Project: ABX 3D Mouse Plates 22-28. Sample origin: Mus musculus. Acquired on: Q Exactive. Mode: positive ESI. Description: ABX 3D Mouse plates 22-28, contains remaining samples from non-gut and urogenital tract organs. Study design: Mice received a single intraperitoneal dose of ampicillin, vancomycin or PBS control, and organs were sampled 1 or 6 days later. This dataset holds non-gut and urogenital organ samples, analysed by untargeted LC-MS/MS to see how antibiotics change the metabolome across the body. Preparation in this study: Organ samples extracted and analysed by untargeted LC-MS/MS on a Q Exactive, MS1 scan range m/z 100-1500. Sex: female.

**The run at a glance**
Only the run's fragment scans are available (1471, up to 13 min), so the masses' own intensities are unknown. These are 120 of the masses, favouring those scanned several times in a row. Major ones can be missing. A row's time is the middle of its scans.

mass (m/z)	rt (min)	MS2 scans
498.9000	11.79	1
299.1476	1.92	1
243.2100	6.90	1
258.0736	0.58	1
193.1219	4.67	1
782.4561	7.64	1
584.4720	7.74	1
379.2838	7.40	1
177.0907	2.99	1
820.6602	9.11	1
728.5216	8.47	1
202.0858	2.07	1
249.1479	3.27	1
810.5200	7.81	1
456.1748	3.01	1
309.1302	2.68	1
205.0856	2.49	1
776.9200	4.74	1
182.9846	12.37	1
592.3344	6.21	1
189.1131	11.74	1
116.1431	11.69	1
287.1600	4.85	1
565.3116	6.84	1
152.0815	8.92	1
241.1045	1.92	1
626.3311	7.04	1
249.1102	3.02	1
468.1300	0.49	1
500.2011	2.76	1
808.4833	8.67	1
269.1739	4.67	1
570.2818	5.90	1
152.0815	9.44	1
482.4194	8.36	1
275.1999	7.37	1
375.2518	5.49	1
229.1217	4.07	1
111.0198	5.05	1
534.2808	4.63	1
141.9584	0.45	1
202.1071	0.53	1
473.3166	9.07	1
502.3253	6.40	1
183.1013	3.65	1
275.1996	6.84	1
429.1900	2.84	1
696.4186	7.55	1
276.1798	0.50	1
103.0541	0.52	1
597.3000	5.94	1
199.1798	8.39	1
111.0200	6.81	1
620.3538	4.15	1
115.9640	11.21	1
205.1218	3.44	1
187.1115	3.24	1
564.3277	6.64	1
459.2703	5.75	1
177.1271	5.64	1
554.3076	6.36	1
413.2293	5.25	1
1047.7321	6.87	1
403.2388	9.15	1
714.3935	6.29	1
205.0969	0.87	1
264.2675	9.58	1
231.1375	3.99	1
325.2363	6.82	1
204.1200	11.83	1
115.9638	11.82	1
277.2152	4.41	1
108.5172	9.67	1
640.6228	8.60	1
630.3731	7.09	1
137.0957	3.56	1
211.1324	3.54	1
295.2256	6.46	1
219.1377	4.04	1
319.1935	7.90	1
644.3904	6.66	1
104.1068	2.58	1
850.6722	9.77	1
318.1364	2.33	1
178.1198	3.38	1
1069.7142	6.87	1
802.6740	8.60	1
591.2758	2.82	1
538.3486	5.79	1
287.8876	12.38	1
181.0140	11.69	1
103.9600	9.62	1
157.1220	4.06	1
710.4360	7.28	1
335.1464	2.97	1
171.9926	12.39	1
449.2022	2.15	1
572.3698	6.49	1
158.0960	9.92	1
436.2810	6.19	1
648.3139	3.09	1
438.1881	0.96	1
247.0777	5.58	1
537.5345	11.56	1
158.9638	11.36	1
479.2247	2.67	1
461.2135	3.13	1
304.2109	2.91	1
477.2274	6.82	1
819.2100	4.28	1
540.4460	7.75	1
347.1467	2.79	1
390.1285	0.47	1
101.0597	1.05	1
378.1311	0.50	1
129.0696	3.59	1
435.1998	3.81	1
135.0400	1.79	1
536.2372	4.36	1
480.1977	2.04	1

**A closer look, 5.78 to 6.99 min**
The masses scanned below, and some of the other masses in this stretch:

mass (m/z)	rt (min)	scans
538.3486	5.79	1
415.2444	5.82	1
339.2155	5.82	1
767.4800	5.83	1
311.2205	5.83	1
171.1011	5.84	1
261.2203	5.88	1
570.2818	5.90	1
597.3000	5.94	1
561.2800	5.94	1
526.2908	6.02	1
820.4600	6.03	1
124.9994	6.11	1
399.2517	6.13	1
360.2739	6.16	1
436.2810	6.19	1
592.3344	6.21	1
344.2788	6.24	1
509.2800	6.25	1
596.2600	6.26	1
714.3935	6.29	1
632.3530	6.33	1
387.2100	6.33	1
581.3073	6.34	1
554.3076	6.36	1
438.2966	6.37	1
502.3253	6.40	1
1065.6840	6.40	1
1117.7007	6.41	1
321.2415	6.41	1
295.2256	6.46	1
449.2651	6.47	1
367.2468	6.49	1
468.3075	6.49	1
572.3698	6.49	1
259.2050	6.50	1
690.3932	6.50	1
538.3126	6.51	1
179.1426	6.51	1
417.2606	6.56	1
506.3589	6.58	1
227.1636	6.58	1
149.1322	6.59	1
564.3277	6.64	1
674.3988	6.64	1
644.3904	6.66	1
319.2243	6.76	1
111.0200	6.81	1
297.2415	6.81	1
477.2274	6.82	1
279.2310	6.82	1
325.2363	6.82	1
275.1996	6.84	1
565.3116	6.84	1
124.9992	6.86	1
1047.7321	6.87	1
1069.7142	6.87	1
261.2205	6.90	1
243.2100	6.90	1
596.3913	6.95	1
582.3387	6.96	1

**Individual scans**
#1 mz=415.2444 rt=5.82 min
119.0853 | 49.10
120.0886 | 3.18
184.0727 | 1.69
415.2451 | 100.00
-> Composition C23H36NaO5+; not identified further. Another ion of the same compound would help confirm this.
Annotated peaks:
415.2451: precursor
119.0853: C9H11+

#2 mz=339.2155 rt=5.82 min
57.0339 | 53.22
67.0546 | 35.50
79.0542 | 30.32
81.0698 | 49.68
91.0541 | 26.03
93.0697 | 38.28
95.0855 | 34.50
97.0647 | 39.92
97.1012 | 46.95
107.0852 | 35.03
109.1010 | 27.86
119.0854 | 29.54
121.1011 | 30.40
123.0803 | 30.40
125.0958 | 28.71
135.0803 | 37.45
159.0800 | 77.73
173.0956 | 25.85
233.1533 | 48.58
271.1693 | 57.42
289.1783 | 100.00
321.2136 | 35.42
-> Composition C19H31O5+; not identified further.
Annotated peaks:
289.1783: C18H25O3+
271.1693: C18H23O2+
233.1533: C15H21O2+
173.0956: C12H13O+
159.0800: C11H11O+
135.0803: C9H11O+
125.0958: C8H13O+
123.0803: C8H11O+
121.1011: C9H13+
119.0854: C9H11+
109.1010: C8H13+
107.0852: C8H11+
97.1012: C7H13+
97.0647: C6H9O+
95.0855: C7H11+
93.0697: C7H9+
91.0541: C7H7+
81.0698: C6H9+
79.0542: C6H7+
67.0546: C5H7+
57.0339: C3H5O+

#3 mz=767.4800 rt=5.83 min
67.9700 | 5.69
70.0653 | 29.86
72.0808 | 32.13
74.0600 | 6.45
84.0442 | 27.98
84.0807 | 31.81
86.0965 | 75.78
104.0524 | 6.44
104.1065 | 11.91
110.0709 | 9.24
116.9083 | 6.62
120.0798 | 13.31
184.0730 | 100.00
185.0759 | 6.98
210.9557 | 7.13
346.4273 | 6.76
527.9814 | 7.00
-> Fragments with one fitting formula: 110.0709 C5H8N3+, 104.1065 C5H14NO+, 86.0965 C5H12N+, 84.0807 C5H10N+, 84.0442 C4H6NO+, 74.0600 C3H8NO+, 72.0808 C4H10N+, 70.0653 C4H8N+.

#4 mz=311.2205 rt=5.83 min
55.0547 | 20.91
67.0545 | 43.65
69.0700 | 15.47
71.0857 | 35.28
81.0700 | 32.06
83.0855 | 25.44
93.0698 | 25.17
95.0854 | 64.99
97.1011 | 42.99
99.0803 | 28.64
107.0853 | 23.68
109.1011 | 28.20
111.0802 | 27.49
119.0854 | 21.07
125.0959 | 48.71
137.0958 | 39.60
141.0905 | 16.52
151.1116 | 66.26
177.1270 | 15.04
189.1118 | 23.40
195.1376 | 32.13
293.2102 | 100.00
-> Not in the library, but it fragments like FA 18:2;O offset by +13.9793 = +O -H2. That gives C18H30O4 ([M+H]+). Suggests CH2 oxidized to a carbonyl. The scaffold is a hypothesis.
Annotated peaks:
293.2102: C18H29O3+ loss of H2O
189.1118: C9H17O4+
177.1270: C12H17O+
151.1116: C10H15O+
137.0958: C9H13O+
125.0959: C8H13O+
119.0854: C9H11+
111.0802: C7H11O+
109.1011: C8H13+
107.0853: C8H11+
99.0803: C6H11O+
97.1011: C7H13+
95.0854: C7H11+
93.0698: C7H9+
83.0855: C6H11+
81.0700: C6H9+
71.0857: C5H11+
69.0700: C5H9+
67.0545: C5H7+
55.0547: C4H7+

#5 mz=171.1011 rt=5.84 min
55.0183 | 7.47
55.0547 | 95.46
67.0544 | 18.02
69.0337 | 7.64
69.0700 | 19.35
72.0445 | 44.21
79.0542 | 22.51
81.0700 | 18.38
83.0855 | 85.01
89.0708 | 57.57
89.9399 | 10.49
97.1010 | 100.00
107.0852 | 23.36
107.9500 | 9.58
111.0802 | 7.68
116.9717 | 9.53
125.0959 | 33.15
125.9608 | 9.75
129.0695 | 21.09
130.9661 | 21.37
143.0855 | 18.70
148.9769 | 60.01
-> Composition C9H15O3+; not identified further.
Annotated peaks:
125.0959: C8H13O+ loss of CH2O2
111.0802: C7H11O+ loss of C2H4O2
107.0852: C8H11+ loss of CH2O2 + H2O
97.1010: C7H13+ loss of C2H2O3
83.0855: C6H11+ loss of C3H4O3
81.0700: C6H9+ loss of C3H6O3
79.0542: C6H7+ loss of C3H8O3
69.0700: C5H9+
69.0337: C4H5O+
67.0544: C5H7+
55.0547: C4H7+
55.0183: C3H3O+

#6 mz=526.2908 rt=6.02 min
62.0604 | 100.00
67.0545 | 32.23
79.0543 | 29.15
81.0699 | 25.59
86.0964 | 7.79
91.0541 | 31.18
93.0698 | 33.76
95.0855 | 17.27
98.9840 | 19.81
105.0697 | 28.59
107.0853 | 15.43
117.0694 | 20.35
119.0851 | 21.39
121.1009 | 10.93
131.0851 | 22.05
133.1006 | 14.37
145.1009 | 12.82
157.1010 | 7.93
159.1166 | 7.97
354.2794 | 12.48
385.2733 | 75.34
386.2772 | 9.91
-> Composition C27H45NO7P+; not identified further. Likely class: Glycerophospholipids.
Annotated peaks:
385.2733: C25H37O3+
354.2794: C24H36NO+
159.1166: C12H15+
157.1010: C12H13+
145.1009: C11H13+
133.1006: C10H13+
131.0851: C10H11+
121.1009: C9H13+
119.0851: C9H11+
117.0694: C9H9+
107.0853: C8H11+
105.0697: C8H9+
98.9840: H4O4P+
95.0855: C7H11+
93.0698: C7H9+
91.0541: C7H7+
86.0964: C5H12N+
81.0699: C6H9+
79.0543: C6H7+
67.0545: C5H7+
62.0604: C2H8NO+

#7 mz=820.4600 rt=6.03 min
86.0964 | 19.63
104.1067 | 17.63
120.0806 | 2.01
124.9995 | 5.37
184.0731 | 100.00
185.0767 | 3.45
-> Fragments with one fitting formula: 104.1067 C5H14NO+, 86.0964 C5H12N+.

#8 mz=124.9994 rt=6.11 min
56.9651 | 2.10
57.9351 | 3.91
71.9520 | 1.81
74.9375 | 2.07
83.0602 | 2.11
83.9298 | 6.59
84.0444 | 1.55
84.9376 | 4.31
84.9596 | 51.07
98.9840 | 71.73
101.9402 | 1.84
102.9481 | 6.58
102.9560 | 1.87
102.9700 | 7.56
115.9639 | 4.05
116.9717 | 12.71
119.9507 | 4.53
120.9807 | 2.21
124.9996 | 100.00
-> Composition C2H6O4P+; not identified further. Possibly formed in the source.
Annotated peaks:
124.9996: precursor
98.9840: H4O4P+ loss of C2H2

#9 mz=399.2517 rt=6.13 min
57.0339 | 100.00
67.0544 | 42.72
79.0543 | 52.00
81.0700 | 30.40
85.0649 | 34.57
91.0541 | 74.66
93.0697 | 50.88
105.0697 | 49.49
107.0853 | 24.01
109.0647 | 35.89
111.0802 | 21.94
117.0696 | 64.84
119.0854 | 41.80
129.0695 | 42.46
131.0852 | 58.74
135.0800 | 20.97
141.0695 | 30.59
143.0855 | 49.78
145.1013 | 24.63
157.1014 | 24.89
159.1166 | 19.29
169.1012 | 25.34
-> Composition C25H35O4+; not identified further.
Annotated peaks:
169.1012: C13H13+
159.1166: C12H15+
157.1014: C12H13+
145.1013: C11H13+
143.0855: C11H11+
141.0695: C11H9+
135.0800: C9H11O+
131.0852: C10H11+
129.0695: C10H9+
119.0854: C9H11+
117.0696: C9H9+
111.0802: C7H11O+
109.0647: C7H9O+
107.0853: C8H11+
105.0697: C8H9+
93.0697: C7H9+
91.0541: C7H7+
85.0649: C5H9O+
81.0700: C6H9+
79.0543: C6H7+
67.0544: C5H7+
57.0339: C3H5O+

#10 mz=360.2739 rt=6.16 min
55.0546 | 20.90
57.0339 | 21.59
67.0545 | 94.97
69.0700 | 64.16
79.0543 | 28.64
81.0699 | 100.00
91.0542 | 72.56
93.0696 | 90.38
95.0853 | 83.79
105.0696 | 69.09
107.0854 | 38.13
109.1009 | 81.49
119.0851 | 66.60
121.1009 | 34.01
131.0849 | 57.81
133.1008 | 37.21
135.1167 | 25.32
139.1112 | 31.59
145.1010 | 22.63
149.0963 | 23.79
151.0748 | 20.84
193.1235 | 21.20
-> Likely formula C19H34O5 ([M+NH4]+, ion C19H38NO5+). Likely class: Fatty Acyls.
Annotated peaks:
151.0748: C9H11O2+
149.0963: C10H13O+
145.1010: C11H13+
139.1112: C9H15O+
135.1167: C10H15+
133.1008: C10H13+
131.0849: C10H11+
121.1009: C9H13+
119.0851: C9H11+
109.1009: C8H13+
107.0854: C8H11+
105.0696: C8H9+
95.0853: C7H11+
93.0696: C7H9+
91.0542: C7H7+
81.0699: C6H9+
79.0543: C6H7+
69.0700: C5H9+
67.0545: C5H7+
57.0339: C3H5O+
55.0546: C4H7+

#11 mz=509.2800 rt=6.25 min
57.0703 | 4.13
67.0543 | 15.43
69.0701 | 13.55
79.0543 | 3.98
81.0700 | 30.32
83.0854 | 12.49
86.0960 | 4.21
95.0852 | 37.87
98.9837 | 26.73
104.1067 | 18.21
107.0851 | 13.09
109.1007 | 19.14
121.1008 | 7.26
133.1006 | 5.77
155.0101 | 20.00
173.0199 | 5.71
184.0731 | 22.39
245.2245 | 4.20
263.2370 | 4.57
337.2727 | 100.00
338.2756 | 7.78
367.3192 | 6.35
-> Fragments with one fitting formula: 133.1006 C10H13+, 121.1008 C9H13+, 109.1007 C8H13+, 107.0851 C8H11+, 104.1067 C5H14NO+, 95.0852 C7H11+, 83.0854 C6H11+, 81.0700 C6H9+, 69.0701 C5H9+, 67.0543 C5H7+.

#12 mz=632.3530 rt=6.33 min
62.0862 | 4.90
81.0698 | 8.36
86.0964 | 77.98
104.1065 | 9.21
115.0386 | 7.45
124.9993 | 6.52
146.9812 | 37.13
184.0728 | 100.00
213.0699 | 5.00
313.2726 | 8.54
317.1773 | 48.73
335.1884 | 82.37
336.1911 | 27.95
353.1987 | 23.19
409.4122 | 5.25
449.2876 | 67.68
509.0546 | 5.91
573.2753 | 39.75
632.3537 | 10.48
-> Best ion formula, uncertain: C29H56NNaO10P+. Another ion of the same compound would help confirm this.
Annotated peaks:
632.3537: precursor
317.1773: C22H23NO+•
313.2726: C19H37O3+
213.0699: C17H9+
146.9812: C2H5NaO4P+
115.0386: C5H7O3+
104.1065: C5H14NO+
86.0964: C5H12N+
81.0698: C6H9+

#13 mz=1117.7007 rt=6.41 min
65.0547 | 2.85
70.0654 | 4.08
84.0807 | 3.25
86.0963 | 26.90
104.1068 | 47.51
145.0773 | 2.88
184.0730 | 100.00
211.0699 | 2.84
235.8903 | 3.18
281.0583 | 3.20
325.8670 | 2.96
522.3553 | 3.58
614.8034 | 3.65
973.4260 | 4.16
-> Fragments with one fitting formula: 104.1068 C5H14NO+, 86.0963 C5H12N+.

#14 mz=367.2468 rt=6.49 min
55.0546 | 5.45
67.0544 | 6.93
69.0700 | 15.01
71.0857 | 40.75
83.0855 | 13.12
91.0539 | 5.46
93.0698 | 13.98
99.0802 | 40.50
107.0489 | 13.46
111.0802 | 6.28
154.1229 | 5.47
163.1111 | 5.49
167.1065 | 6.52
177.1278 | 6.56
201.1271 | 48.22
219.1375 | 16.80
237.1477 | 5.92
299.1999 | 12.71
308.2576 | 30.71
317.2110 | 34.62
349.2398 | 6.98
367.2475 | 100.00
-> Best ion formula, uncertain: C21H35O5+.
Annotated peaks:
367.2475: precursor
317.2110: C20H29O3+
299.1999: C20H27O2+
237.1477: C14H21O3+
219.1375: C14H19O2+
201.1271: C14H17O+
177.1278: C12H17O+
167.1065: C10H15O2+
163.1111: C11H15O+
111.0802: C7H11O+
107.0489: C7H7O+
99.0802: C6H11O+
93.0698: C7H9+
91.0539: C7H7+
83.0855: C6H11+
71.0857: C5H11+
69.0700: C5H9+
67.0544: C5H7+
55.0546: C4H7+

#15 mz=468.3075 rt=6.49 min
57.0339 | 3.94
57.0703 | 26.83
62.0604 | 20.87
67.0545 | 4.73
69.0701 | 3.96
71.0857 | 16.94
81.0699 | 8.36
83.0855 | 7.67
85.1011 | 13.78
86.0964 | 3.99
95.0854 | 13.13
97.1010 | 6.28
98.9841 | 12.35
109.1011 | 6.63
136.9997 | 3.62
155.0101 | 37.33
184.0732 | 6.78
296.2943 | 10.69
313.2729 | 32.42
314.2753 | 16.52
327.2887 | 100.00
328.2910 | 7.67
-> Composition C22H47NO7P+; not identified further. Likely class: Glycerophospholipids.
Annotated peaks:
327.2887: C20H39O3+
313.2729: C19H37O3+
296.2943: C19H38NO+
184.0732: C5H15NO4P+
155.0101: C3H8O5P+
109.1011: C8H13+
98.9841: H4O4P+
97.1010: C7H13+
95.0854: C7H11+
85.1011: C6H13+
83.0855: C6H11+
81.0699: C6H9+
71.0857: C5H11+
67.0545: C5H7+
62.0604: C2H8NO+
57.0703: C4H9+

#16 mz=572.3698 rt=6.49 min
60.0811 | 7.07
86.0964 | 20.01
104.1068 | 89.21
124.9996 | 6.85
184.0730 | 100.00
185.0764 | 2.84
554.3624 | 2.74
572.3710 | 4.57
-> Fragments are those of a lysophosphatidylcholine. Mass fits LPC 22:4, C30H54NO7P, as [M+H]+. Double-bond position and branching are not determined.
Annotated peaks:
572.3710: precursor
184.0730: C5H15NO4P+
124.9996: C2H6O4P+
104.1068: C5H14NO+
86.0964: C5H12N+
60.0811: C3H10N+

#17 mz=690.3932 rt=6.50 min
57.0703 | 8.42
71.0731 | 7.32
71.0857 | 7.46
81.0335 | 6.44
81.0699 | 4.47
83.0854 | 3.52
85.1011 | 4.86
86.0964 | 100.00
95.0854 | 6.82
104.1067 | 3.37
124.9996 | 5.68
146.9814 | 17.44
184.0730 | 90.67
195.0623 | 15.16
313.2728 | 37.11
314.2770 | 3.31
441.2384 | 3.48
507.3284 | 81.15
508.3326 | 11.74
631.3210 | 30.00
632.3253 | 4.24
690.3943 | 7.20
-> Composition C32H62NNaO11P+; not identified further. Likely class: Glycerophospholipids.
Annotated peaks:
690.3943: precursor
631.3210: C29H53NaO11P+ loss of C3H9N
507.3284: C27H48NaO7+
313.2728: C19H37O3+
195.0623: C8H12NaO4+
146.9814: C2H5NaO4P+
95.0854: C7H11+
86.0964: C5H12N+
85.1011: C6H13+
81.0699: C6H9+
81.0335: C5H5O+
71.0857: C5H11+
57.0703: C4H9+

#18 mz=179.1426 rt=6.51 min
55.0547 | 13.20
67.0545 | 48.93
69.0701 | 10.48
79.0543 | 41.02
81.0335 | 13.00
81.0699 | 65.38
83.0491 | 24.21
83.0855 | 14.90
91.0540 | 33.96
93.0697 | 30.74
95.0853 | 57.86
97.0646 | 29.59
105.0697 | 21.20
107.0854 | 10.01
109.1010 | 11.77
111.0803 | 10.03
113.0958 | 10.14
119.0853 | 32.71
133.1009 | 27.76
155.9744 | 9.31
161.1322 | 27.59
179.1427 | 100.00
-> Composition C12H19O+; not identified further.
Annotated peaks:
179.1427: precursor
161.1322: C12H17+ loss of H2O
133.1009: C10H13+ loss of C2H6O
119.0853: C9H11+ loss of C3H8O
113.0958: C7H13O+ loss of C5H6
111.0803: C7H11O+ loss of C5H8
109.1010: C8H13+ loss of C4H6O
107.0854: C8H11+ loss of C4H8O
105.0697: C8H9+ loss of C4H10O
97.0646: C6H9O+ loss of C6H10
95.0853: C7H11+ loss of C5H8O
93.0697: C7H9+ loss of C5H10O
91.0540: C7H7+ loss of C5H12O
83.0855: C6H11+ loss of C6H8O
83.0491: C5H7O+ loss of C7H12
81.0699: C6H9+ loss of C6H10O
81.0335: C5H5O+ loss of C7H14
79.0543: C6H7+
69.0701: C5H9+
67.0545: C5H7+
55.0547: C4H7+

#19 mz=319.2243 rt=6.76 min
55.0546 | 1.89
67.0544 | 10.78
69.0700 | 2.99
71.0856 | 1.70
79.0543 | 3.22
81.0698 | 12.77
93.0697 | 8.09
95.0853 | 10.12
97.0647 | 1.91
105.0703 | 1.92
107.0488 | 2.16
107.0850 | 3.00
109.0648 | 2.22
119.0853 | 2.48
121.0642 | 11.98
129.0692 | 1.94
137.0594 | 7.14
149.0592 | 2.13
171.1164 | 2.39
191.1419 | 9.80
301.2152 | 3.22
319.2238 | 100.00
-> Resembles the [M+H]+ spectrum of FA 18:4 (m/z 277.2162); the precursor differs by +C2H2O. Ion C20H31O3+, neutral C20H30O3. The link is tentative.
Annotated peaks:
319.2238: precursor
191.1419: C13H19O+
171.1164: C13H15+
137.0594: C8H9O2+
129.0692: C10H9+
121.0642: C8H9O+
119.0853: C9H11+
109.0648: C7H9O+
107.0850: C8H11+
107.0488: C7H7O+
105.0703: C8H9+
97.0647: C6H9O+
95.0853: C7H11+
93.0697: C7H9+
81.0698: C6H9+
79.0543: C6H7+
69.0700: C5H9+
67.0544: C5H7+
55.0546: C4H7+

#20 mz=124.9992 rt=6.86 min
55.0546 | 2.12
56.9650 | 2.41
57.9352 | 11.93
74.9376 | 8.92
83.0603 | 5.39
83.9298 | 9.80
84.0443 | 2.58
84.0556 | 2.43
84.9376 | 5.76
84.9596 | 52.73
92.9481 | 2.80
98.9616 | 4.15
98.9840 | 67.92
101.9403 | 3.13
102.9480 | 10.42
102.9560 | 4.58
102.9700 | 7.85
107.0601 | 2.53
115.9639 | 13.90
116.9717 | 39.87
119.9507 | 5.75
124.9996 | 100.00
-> Reads as inorganic or metal-containing ion.

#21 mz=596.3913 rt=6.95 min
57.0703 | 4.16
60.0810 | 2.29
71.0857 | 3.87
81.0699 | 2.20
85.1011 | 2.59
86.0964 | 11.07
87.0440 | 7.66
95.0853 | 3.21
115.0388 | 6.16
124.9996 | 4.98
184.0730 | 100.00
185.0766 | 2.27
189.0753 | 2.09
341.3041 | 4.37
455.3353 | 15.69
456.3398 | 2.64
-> Likely formula C29H58NO9P ([M+H]+, ion C29H59NO9P+). Likely class: Glycerophospholipids.
Annotated peaks:
455.3353: C26H47O6+
341.3041: C21H41O3+
184.0730: C5H15NO4P+
124.9996: C2H6O4P+
115.0388: C5H7O3+
87.0440: C4H7O2+
86.0964: C5H12N+
57.0703: C4H9+

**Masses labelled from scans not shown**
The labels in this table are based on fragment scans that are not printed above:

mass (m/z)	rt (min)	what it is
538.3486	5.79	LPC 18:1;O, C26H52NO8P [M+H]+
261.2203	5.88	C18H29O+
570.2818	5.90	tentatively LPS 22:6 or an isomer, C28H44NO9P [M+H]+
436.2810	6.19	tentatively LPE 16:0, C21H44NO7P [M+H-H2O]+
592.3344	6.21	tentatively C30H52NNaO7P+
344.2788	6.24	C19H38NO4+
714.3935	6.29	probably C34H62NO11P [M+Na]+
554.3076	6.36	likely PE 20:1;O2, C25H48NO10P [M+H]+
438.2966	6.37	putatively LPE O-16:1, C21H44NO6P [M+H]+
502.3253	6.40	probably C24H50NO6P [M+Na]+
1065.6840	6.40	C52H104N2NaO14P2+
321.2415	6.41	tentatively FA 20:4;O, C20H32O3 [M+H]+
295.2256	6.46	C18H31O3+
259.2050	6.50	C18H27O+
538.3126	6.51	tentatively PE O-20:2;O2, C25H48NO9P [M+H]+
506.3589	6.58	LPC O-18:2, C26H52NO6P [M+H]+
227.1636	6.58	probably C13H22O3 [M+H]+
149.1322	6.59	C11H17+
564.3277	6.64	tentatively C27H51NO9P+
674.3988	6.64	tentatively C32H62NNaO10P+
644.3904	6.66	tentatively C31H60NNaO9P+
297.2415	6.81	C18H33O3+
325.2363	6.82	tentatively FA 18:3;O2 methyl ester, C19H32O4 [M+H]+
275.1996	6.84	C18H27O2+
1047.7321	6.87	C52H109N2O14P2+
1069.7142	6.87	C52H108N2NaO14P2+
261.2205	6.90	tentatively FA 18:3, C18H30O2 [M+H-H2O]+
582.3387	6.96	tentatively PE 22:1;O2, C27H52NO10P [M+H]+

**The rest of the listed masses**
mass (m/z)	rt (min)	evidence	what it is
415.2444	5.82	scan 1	probably C23H36NaO5+
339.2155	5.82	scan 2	C19H31O5+
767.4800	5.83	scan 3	unlabelled
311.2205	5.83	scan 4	probably C18H30O4 [M+H]+
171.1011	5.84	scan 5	C9H15O3+
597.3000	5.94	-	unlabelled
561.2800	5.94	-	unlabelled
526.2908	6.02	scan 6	C27H45NO7P+
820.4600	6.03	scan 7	unlabelled
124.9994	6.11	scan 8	probably C2H6O4P+
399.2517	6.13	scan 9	C25H35O4+
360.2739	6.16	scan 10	probably C19H34O5 [M+NH4]+
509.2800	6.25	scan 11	unlabelled
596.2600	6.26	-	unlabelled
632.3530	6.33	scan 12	tentatively C29H56NNaO10P+
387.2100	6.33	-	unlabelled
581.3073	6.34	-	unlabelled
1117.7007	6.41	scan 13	unlabelled
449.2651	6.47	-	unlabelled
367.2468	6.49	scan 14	tentatively C21H35O5+
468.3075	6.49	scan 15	C22H47NO7P+
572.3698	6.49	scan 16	LPC 22:4, C30H54NO7P [M+H]+
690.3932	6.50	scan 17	C32H62NNaO11P+
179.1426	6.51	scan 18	C12H19O+
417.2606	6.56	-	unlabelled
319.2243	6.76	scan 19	probably C20H30O3 [M+H]+
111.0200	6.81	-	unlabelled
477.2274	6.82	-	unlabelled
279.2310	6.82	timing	probably [M+H]+ of the molecule that gives 261.2205 (tentatively FA 18:3)
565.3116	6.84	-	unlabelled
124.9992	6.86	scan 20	probably an inorganic or metal-containing ion
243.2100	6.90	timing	probably [M+H-2H2O]+ of the molecule that gives 261.2205 (tentatively FA 18:3)
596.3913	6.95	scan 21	probably C29H58NO9P [M+H]+

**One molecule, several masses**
- At 6.90 min, 3 masses probably come from one molecule, tentatively FA 18:3 (C18H30O2): 261.2205 [M+H-H2O]+, 279.2310 [M+H]+ and 243.2100 [M+H-2H2O]+.